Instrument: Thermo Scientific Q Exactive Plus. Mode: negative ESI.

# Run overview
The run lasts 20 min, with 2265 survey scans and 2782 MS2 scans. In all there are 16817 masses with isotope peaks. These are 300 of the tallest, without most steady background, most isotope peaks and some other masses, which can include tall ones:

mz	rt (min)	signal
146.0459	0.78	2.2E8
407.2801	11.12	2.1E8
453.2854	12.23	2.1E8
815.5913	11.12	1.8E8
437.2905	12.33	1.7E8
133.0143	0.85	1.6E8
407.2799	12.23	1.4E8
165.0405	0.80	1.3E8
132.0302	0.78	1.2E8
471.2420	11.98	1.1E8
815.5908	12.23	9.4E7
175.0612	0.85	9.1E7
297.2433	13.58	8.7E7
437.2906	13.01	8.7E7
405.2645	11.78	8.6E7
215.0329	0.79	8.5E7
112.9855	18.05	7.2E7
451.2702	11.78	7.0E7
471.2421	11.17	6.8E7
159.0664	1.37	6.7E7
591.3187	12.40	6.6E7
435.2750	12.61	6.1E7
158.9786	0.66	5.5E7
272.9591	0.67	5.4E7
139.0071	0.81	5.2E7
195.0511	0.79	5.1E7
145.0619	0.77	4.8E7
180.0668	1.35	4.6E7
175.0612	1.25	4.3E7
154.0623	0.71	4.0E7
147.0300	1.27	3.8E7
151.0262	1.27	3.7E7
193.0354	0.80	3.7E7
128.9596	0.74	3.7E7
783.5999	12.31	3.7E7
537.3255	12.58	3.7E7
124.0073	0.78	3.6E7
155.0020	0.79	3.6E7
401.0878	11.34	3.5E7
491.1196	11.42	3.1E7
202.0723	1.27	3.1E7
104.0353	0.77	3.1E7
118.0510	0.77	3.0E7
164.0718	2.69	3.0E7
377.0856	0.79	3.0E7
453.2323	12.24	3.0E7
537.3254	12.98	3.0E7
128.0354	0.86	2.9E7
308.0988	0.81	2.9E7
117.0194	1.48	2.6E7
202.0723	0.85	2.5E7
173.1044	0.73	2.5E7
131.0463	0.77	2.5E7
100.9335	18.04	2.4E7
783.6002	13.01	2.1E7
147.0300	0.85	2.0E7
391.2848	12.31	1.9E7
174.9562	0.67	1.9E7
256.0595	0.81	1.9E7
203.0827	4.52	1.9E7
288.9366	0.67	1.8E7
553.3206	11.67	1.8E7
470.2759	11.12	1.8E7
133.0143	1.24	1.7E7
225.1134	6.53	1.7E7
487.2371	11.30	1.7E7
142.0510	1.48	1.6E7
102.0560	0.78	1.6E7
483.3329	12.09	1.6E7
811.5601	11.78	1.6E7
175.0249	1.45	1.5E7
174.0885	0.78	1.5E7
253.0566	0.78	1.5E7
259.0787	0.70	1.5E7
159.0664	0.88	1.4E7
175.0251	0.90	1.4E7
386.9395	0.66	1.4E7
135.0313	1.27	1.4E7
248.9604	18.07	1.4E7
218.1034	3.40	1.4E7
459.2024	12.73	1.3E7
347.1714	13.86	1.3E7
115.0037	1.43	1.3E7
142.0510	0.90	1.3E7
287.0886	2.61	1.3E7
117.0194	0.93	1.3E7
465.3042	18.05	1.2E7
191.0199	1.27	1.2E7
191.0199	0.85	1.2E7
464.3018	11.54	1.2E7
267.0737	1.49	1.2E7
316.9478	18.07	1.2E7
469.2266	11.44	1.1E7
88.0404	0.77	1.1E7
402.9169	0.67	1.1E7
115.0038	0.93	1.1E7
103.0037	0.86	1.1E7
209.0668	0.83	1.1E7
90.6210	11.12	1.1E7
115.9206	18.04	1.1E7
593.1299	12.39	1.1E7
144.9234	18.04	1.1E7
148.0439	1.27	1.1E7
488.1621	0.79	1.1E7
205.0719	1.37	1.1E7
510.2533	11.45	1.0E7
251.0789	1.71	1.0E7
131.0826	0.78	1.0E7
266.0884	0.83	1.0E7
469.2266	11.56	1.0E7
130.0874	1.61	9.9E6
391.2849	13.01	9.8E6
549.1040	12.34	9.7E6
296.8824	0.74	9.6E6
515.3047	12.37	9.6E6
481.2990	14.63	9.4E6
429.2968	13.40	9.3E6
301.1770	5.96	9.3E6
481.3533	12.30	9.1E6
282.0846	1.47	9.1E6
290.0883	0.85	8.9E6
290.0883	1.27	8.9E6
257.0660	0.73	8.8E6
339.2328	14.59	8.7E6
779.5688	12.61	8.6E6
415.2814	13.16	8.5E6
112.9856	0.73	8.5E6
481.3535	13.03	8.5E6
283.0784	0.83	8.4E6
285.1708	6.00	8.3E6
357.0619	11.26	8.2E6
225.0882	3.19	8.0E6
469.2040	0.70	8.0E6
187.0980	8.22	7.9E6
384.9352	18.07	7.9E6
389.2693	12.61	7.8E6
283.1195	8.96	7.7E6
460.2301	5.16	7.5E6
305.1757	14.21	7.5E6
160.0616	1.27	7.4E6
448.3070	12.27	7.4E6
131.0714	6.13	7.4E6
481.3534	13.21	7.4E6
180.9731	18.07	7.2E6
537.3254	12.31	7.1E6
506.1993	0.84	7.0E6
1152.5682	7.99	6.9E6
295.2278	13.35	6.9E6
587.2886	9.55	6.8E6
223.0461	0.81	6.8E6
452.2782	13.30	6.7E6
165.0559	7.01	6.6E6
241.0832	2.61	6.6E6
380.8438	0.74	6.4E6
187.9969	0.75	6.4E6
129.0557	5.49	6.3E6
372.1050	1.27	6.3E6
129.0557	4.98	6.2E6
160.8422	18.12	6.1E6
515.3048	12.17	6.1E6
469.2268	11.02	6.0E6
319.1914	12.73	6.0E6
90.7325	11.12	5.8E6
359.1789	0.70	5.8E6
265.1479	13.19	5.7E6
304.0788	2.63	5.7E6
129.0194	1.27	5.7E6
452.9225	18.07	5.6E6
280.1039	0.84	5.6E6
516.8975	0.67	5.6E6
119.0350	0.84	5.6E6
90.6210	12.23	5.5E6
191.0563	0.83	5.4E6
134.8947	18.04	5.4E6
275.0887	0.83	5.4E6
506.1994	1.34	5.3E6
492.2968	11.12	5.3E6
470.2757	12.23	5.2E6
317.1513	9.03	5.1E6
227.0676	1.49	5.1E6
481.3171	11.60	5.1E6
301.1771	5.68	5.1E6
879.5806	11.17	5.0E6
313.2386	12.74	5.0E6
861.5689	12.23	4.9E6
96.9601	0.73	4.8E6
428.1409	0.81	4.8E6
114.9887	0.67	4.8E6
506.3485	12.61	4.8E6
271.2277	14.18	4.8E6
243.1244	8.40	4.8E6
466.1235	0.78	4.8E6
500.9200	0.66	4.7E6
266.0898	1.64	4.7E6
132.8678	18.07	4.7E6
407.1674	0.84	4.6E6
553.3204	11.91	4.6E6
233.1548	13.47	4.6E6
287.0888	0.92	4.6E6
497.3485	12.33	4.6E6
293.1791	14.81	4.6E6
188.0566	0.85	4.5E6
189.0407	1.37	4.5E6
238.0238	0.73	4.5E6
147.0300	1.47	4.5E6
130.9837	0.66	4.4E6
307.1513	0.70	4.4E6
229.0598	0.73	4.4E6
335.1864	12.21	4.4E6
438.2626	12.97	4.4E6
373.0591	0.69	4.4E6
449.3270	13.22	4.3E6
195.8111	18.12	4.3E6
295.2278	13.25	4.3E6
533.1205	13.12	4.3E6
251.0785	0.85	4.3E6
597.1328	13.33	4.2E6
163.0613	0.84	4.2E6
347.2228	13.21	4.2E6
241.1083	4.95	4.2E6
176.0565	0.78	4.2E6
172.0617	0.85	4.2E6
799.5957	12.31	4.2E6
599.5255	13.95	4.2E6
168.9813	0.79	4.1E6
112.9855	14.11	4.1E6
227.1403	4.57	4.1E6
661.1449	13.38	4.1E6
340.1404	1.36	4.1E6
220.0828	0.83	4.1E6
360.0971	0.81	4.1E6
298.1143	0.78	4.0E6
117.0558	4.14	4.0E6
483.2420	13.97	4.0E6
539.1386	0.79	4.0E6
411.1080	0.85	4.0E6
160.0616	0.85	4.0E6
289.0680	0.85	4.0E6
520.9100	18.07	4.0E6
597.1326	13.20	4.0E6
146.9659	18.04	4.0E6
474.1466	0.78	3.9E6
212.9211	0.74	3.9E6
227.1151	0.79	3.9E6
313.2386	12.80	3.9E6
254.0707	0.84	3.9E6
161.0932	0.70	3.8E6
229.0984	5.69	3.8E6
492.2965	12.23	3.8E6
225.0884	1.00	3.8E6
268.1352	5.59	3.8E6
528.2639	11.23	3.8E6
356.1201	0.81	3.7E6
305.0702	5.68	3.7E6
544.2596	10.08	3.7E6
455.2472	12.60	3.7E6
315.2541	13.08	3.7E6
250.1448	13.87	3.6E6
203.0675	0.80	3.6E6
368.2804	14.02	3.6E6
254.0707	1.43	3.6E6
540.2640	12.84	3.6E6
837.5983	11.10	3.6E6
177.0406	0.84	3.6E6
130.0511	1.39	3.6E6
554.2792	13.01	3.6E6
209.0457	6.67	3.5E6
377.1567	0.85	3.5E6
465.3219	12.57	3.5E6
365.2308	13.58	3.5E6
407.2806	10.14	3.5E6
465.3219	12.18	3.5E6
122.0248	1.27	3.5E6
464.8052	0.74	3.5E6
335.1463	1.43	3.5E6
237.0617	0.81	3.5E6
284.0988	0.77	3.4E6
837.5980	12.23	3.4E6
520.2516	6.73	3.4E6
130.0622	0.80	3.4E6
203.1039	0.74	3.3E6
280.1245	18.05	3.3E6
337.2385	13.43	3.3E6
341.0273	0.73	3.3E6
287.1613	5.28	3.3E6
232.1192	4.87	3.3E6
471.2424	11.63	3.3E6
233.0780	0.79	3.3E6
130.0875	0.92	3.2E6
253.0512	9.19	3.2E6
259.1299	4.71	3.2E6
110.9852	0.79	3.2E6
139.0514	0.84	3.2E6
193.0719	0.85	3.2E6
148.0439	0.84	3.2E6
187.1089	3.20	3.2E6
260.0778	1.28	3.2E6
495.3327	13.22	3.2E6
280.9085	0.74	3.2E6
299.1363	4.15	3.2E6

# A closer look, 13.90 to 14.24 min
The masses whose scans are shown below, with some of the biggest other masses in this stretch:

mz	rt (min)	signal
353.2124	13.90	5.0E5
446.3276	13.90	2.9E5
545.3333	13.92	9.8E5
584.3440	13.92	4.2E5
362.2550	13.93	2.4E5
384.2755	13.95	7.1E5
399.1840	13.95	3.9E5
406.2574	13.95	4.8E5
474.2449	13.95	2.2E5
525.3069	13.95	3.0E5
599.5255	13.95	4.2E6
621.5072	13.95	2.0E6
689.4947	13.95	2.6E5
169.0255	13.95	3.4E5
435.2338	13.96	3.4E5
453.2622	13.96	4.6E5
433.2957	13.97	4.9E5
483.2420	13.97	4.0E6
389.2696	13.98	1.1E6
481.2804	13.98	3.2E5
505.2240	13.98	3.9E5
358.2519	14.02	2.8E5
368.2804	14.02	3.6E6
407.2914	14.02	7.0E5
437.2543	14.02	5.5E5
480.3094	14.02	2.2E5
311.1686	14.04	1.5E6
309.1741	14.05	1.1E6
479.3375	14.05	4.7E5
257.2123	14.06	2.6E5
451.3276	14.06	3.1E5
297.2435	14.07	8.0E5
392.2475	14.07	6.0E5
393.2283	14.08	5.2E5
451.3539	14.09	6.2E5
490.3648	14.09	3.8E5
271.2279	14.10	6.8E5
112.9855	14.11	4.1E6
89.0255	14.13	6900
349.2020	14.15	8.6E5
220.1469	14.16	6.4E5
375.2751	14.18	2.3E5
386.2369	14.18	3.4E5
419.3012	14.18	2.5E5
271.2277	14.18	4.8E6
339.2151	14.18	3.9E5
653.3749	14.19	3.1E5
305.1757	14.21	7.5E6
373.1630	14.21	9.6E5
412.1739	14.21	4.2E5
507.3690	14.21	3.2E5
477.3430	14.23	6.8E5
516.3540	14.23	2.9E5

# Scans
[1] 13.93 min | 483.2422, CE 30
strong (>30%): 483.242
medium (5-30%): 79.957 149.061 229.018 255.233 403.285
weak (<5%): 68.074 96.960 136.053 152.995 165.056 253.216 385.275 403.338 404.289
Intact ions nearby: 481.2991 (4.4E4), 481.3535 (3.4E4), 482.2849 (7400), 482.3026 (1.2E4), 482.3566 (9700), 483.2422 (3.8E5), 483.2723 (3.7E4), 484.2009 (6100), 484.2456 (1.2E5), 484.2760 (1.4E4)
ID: Ion C25H39O7S-, likely [M-H]- of C25H40O7S; structure open. Confidence 0.89.
Assigned peaks: m/z 483.242 precursor; m/z 403.285 C25H39O4- (SO3 lost); m/z 385.275 C25H37O3- (H2O4S lost); m/z 255.233 C16H31O2-; m/z 229.018 C9H9O5S-; m/z 165.056 C9H9O3-; m/z 149.061 C9H9O2-; m/z 136.053 C8H8O2-•; m/z 96.960 HO4S-
Candidates for C25H40O7S [M-H]-, with the chance of each: 13% Cc1c(OS(=O)(=O)O)cc2c(c1C)OC(C)(CCCC(C)CCCC(C)CCC(=O)O)CC2 (in silico); 87% not listed

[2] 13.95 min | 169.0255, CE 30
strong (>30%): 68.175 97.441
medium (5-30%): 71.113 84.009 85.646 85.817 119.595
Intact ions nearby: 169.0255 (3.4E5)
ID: Composition C6H5N2O4-; not identified further. A better scan would help confirm this. Some main peaks are unassigned, so the spectrum may be mixed.

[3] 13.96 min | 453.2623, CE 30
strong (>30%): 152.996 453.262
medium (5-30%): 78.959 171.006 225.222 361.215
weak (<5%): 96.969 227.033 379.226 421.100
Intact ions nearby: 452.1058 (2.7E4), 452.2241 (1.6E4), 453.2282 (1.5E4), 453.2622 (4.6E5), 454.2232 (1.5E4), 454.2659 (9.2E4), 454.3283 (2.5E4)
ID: Composition C21H42O8P-; not identified further. Confidence 0.99. Class: Glycerophospholipids.
Assigned peaks: m/z 453.262 precursor; m/z 379.226 C18H36O6P- (C3H6O2 lost); m/z 361.215 C18H34O5P- (C3H8O3 lost); m/z 227.033 C6H12O7P-; m/z 225.222 C15H29O-; m/z 171.006 C3H8O6P-; m/z 152.996 C3H6O5P-; m/z 78.959 O3P-

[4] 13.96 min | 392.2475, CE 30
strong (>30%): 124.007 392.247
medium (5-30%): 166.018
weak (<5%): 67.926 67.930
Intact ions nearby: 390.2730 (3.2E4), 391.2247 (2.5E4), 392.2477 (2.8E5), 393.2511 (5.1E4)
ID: Ion formula probably C19H38NO5S-. Confidence 0.53.
Assigned peaks: m/z 392.247 precursor; m/z 166.018 C4H8NO4S-; m/z 124.007 C2H6NO3S-

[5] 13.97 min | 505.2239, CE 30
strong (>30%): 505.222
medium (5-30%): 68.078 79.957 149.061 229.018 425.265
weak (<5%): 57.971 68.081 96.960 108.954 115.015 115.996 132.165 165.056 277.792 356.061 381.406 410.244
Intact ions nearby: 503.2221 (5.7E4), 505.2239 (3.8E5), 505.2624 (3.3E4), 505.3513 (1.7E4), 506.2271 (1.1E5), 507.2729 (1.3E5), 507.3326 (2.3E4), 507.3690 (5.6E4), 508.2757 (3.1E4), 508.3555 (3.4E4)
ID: Elutes with scan 1, and together they fit one molecule, C25H40O7S, as [M-H]- there and [M+Na-2H]- here. So this ion is probably C25H38NaO7S-.
Assigned peaks: m/z 505.222 precursor; m/z 229.018 C9H9O5S-; m/z 165.056 C9H9O3-; m/z 149.061 C9H9O2-; m/z 96.960 HO4S-

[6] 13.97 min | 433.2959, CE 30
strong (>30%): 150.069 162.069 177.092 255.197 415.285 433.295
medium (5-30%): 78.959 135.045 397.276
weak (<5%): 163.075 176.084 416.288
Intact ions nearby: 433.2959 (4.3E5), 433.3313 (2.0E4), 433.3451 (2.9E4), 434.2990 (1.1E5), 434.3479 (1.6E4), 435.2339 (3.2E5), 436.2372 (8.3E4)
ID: Composition C26H41O5-; not identified further. Confidence 0.98.
Assigned peaks: m/z 433.295 precursor; m/z 415.285 C26H39O4- (H2O lost); m/z 397.276 C26H37O3- (2 H2O lost); m/z 255.197 C15H27O3-; m/z 177.092 C11H13O2-; m/z 162.069 C10H10O2-•; m/z 150.069 C9H10O2-•; m/z 135.045 C8H7O2-

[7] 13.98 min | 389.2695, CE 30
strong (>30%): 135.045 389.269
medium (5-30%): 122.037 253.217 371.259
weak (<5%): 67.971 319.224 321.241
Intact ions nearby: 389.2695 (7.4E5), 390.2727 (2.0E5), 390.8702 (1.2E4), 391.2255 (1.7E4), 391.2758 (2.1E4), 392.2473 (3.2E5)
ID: Ion C24H37O4-, likely [M-H]- of C24H38O4; structure open. Confidence 0.99.
Assigned peaks: m/z 389.269 precursor; m/z 371.259 C24H35O3- (H2O lost); m/z 253.217 C16H29O2-; m/z 135.045 C8H7O2-; m/z 122.037 C7H6O2-•
Candidates for C24H38O4 [M-H]-, with the chance of each: 19% Cc1cc(O)cc2c1OC(C)(CCCC(C)CCCC(C)CCC(=O)O)CC2 (in silico); 81% not listed

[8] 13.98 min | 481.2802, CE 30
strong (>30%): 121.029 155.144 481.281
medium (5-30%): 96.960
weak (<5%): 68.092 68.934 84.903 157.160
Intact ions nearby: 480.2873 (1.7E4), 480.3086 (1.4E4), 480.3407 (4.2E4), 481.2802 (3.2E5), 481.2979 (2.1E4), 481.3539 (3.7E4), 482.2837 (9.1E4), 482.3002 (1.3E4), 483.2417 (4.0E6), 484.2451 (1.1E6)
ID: Ion formula probably C26H41O8-. Confidence 0.52.
Assigned peaks: m/z 481.281 precursor; m/z 157.160 C10H21O-; m/z 155.144 C10H19O-; m/z 121.029 C7H5O2-
Candidates for C26H42O8 [M-H]-, with the chance of each: 49% CCCCCCCCCCOCCOCCOCCOCCOC(=O)c1ccccc1C(=O)O; 51% not listed

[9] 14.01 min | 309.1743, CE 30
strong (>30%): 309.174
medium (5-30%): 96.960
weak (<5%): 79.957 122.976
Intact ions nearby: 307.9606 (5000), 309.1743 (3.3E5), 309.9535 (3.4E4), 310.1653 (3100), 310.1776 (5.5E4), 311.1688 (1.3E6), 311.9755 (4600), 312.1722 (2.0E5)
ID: Likely C12-ae1s (tentative), CCCCCCCCCCCCOCCOS(=O)(=O)O or a close isomer (C14H30O5S, [M-H]-). Confidence 0.81.
Assigned peaks: m/z 309.174 precursor; m/z 122.976 C2H3O4S-; m/z 96.960 HO4S-

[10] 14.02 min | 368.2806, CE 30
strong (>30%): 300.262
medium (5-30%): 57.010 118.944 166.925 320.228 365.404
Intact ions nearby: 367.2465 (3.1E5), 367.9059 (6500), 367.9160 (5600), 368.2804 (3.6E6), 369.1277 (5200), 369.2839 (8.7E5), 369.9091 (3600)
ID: Ion formula probably C21H38NO4-. Some main peaks are unassigned, so the spectrum may be mixed.

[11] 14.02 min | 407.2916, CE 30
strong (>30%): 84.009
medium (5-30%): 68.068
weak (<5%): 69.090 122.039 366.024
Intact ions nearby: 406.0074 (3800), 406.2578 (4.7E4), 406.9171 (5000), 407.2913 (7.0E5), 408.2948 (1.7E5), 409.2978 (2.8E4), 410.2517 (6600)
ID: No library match. Ranked ion formulas (unconfirmed): C23H39N2O4-, score 0.45.

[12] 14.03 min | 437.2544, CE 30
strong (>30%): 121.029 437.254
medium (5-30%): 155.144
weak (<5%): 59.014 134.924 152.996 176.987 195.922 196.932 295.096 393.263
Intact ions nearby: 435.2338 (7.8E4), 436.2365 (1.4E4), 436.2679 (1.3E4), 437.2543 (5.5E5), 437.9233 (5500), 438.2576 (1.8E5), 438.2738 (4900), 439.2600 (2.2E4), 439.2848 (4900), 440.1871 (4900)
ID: Ion formula probably C24H37O7-. Confidence 0.52.
Assigned peaks: m/z 437.254 precursor; m/z 155.144 C10H19O-; m/z 121.029 C7H5O2-
Candidates for C24H38O7 [M-H]-, with the chance of each: 12% 2-[2-[2-(2-decoxyethoxy)ethoxy]ethoxycarbonyl]benzoic acid, CCCCCCCCCCOCCOCCOCCOC(=O)c1ccccc1C(=O)O; 5% CCCCCCCCCCOCCOCCOCCOC(=O)c1ccc(C(=O)O)cc1 (in silico); 83% not listed

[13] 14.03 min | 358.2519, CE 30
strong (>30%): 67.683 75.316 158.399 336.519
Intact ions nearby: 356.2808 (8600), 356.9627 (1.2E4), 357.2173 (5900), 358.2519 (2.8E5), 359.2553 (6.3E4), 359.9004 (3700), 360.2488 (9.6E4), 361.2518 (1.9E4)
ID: Ion formula probably C20H37ClNO2-. This ion alone may not settle the call. Some main peaks are unassigned, so the spectrum may be mixed.

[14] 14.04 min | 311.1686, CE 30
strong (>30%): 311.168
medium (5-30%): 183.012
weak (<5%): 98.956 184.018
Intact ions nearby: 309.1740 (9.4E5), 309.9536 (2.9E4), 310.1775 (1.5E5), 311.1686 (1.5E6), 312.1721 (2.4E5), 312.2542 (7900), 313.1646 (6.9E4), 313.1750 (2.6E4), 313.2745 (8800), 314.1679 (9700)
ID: Ion C17H27O3S-, likely [M-H]- of C17H28O3S; structure open. Confidence 0.88. Class: Benzene and substituted derivatives.
Assigned peaks: m/z 311.168 precursor; m/z 183.012 C8H7O3S-
Candidates for C17H28O3S [M-H]-, with the chance of each: 37% 4-undecan-3-ylbenzenesulfonic acid, CCCCCCCCC(CC)c1ccc(S(=O)(=O)O)cc1; 19% C11-LAS, CCCCCCC(CCCC)c1ccc(S(=O)(=O)O)cc1; 6% 4-undecylbenzenesulfonic acid, CCCCCCCCCCCc1ccc(S(=O)(=O)O)cc1; 4% 4-undecan-2-ylbenzenesulfonic acid, CCCCCCCCCC(C)c1ccc(S(=O)(=O)O)cc1; 34% not listed

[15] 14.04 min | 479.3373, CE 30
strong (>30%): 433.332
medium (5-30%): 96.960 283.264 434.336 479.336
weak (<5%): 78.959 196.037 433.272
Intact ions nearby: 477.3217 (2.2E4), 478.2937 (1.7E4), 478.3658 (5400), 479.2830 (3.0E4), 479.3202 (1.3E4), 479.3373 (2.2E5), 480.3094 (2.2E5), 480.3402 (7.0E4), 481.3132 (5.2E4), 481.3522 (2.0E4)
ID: Ion formula probably C28H47O6-. Confidence 0.83.
Assigned peaks: m/z 479.336 precursor; m/z 433.332 C27H45O4- (CH2O2 lost); m/z 283.264 C18H35O2-

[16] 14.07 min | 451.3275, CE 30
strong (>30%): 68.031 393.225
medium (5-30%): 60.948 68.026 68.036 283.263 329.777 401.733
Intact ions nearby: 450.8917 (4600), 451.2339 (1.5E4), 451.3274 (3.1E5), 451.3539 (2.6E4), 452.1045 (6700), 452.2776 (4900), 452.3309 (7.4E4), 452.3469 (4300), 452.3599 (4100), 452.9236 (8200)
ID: Ion formula probably C23H47O8-. A better scan would help confirm this. Some main peaks are unassigned, so the spectrum may be mixed.

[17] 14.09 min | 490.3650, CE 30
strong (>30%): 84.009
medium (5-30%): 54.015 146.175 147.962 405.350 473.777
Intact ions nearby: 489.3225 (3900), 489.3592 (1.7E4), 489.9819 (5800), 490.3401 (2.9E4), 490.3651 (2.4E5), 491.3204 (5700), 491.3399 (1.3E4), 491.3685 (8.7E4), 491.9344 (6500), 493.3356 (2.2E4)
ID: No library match. Ranked ion formulas (unconfirmed): C28H48N3O4-, score 0.09.

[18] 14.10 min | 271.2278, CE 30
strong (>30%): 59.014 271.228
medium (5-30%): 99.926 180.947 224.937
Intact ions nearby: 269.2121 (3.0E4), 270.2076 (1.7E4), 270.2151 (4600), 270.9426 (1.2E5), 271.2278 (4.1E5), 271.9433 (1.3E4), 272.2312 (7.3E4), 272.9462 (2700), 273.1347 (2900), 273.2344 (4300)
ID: Composition C16H31O3-; not identified further. Confidence 0.99. Class: Fatty Acyls.
Assigned peaks: m/z 271.228 precursor; m/z 59.014 C2H3O2-

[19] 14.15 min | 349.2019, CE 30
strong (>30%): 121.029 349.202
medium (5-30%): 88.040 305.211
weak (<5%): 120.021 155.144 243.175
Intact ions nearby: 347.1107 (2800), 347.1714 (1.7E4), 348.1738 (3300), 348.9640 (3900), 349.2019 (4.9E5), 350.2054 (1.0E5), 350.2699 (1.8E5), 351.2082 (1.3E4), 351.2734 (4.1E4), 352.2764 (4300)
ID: Ion C20H29O5-, likely [M-H]- of C20H30O5; structure open. Confidence 0.80.
Assigned peaks: m/z 349.202 precursor; m/z 155.144 C10H19O-; m/z 121.029 C7H5O2-
Candidates for C20H30O5 [M-H]-, with the chance of each: 14% CCCCCCCCCCOCCOC(=O)c1ccc(C(=O)O)cc1 (in silico); 86% not listed

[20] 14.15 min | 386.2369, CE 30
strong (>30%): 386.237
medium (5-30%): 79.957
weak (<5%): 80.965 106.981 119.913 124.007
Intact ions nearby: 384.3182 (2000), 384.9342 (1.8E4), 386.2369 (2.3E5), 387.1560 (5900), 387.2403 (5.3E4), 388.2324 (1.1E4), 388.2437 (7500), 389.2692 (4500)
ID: Tentatively the lipid FA 18:2 amide of taurine (C20H37NO4S, [M-H]-). Confidence 0.61.
Assigned peaks: m/z 386.237 precursor; m/z 124.007 C2H6NO3S-; m/z 106.981 C2H3O3S-; m/z 80.965 HO3S-

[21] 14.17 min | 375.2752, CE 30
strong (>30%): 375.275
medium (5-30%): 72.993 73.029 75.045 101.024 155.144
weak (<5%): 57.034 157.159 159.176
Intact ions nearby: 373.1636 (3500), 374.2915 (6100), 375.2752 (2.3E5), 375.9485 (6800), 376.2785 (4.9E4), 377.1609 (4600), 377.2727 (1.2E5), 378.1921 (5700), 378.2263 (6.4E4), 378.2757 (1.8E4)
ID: Ion C20H39O6-, likely [M-H]- of C20H40O6; structure open. Confidence 0.99.
Assigned peaks: m/z 375.275 precursor; m/z 159.176 C10H23O-; m/z 157.159 C10H21O-; m/z 155.144 C10H19O-; m/z 101.024 C4H5O3-; m/z 75.045 C3H7O2-; m/z 73.029 C3H5O2-; m/z 72.993 C2HO3-; m/z 57.034 C3H5O-

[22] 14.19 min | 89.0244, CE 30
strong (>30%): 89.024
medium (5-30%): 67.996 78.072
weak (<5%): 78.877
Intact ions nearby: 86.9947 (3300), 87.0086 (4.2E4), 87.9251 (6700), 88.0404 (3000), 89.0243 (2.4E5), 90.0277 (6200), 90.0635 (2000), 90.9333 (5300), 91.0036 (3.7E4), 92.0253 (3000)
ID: Ion formula probably C3H5O3-.

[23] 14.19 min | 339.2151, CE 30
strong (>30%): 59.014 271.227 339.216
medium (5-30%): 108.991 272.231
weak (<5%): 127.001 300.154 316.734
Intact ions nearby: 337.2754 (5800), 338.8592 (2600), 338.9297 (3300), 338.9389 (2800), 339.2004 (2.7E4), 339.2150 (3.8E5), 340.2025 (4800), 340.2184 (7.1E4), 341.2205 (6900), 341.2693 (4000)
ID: Ion formula probably C19H31O5-. Confidence 0.58.
Assigned peaks: m/z 339.216 precursor; m/z 59.014 C2H3O2-

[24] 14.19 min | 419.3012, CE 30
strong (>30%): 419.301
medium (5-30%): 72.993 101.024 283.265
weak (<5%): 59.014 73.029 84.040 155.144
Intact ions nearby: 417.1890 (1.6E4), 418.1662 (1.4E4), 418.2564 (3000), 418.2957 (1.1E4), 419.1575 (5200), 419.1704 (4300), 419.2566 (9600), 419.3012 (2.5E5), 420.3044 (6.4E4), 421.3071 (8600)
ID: Formula only (level 4): ion C22H43O7-; adduct uncertain.
Assigned peaks: m/z 419.301 precursor; m/z 155.144 C10H19O-; m/z 101.024 C4H5O3-; m/z 73.029 C3H5O2-; m/z 72.993 C2HO3-; m/z 59.014 C2H3O2-

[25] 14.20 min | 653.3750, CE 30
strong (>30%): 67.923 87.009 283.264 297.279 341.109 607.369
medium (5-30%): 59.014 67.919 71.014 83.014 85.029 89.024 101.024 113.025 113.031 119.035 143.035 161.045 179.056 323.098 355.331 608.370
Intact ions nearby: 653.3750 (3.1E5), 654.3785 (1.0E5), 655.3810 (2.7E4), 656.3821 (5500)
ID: Composition C31H57O14-; not identified further. Confidence 1.00.
Assigned peaks: m/z 607.369 C30H55O12- (CH2O2 lost); m/z 341.109 C12H21O11-; m/z 323.098 C12H19O10-; m/z 297.279 C19H37O2-; m/z 283.264 C18H35O2-; m/z 179.056 C6H11O6-; m/z 161.045 C6H9O5-; m/z 143.035 C6H7O4-; m/z 119.035 C4H7O4-; m/z 113.025 C5H5O3-; m/z 101.024 C4H5O3-; m/z 89.024 C3H5O3-; m/z 87.009 C3H3O3-; m/z 85.029 C4H5O2-; m/z 83.014 C4H3O2-; m/z 71.014 C3H3O2-; m/z 59.014 C2H3O2-

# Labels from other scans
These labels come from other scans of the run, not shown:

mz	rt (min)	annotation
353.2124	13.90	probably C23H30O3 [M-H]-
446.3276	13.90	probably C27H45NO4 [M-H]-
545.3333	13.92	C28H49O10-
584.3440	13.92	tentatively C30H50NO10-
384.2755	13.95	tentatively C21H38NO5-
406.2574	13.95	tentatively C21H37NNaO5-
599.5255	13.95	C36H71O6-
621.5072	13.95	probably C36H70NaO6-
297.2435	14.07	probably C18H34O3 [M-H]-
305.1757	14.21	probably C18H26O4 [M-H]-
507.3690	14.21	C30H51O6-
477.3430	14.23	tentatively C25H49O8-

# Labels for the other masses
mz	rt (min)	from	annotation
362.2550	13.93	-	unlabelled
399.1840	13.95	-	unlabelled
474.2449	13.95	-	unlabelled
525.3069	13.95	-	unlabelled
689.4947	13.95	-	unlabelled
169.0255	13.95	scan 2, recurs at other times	probably C6H5N2O4- (the spectrum may be mixed) (perhaps background, or a peak's tail)
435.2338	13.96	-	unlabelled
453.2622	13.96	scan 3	C21H42O8P-
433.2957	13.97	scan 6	C26H41O5-
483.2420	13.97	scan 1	probably C25H40O7S [M-H]-
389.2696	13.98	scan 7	probably C24H38O4 [M-H]-
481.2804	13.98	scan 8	tentatively C26H41O8-
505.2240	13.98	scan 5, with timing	probably [M+Na-2H]- of the molecule that gives 483.2420 (C25H40O7S)
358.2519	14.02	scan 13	tentatively C20H37ClNO2- (the spectrum may be mixed)
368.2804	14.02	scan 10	tentatively C21H38NO4- (the spectrum may be mixed)
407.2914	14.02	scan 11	unlabelled
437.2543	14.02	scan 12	tentatively C24H37O7-
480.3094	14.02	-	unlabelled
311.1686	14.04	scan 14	probably C17H28O3S [M-H]-
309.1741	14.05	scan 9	likely C12-ae1s (tentative) or an isomer, C14H30O5S [M-H]-, usually a lab contaminant
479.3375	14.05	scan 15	tentatively C28H47O6-
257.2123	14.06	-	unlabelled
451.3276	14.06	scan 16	tentatively C23H47O8- (the spectrum may be mixed)
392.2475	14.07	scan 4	tentatively C19H38NO5S-
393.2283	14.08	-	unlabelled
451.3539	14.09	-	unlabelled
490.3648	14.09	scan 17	unlabelled
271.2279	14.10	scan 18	C16H31O3-
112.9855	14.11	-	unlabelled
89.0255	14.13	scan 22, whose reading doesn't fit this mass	unlabelled
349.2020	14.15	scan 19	probably C20H30O5 [M-H]-
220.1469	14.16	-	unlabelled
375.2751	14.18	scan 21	probably C20H40O6 [M-H]-
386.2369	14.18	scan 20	tentatively FA 18:2 amide of taurine, C20H37NO4S [M-H]-
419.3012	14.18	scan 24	C22H43O7-
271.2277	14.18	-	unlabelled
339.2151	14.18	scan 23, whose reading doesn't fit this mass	unlabelled
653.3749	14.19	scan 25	C31H57O14-
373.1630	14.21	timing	probably [M-H+HCOONa]- of the molecule that gives 305.1757 (C18H26O4)
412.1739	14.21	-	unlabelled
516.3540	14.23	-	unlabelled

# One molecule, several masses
- At 13.97 min, 2 masses probably come from one molecule, C25H40O7S: 483.2420 [M-H]- and 505.2240 [M+Na-2H]-.
- At 14.21 min, 2 masses probably come from one molecule, C18H26O4: 305.1757 [M-H]- and 373.1630 [M-H+HCOONa]-.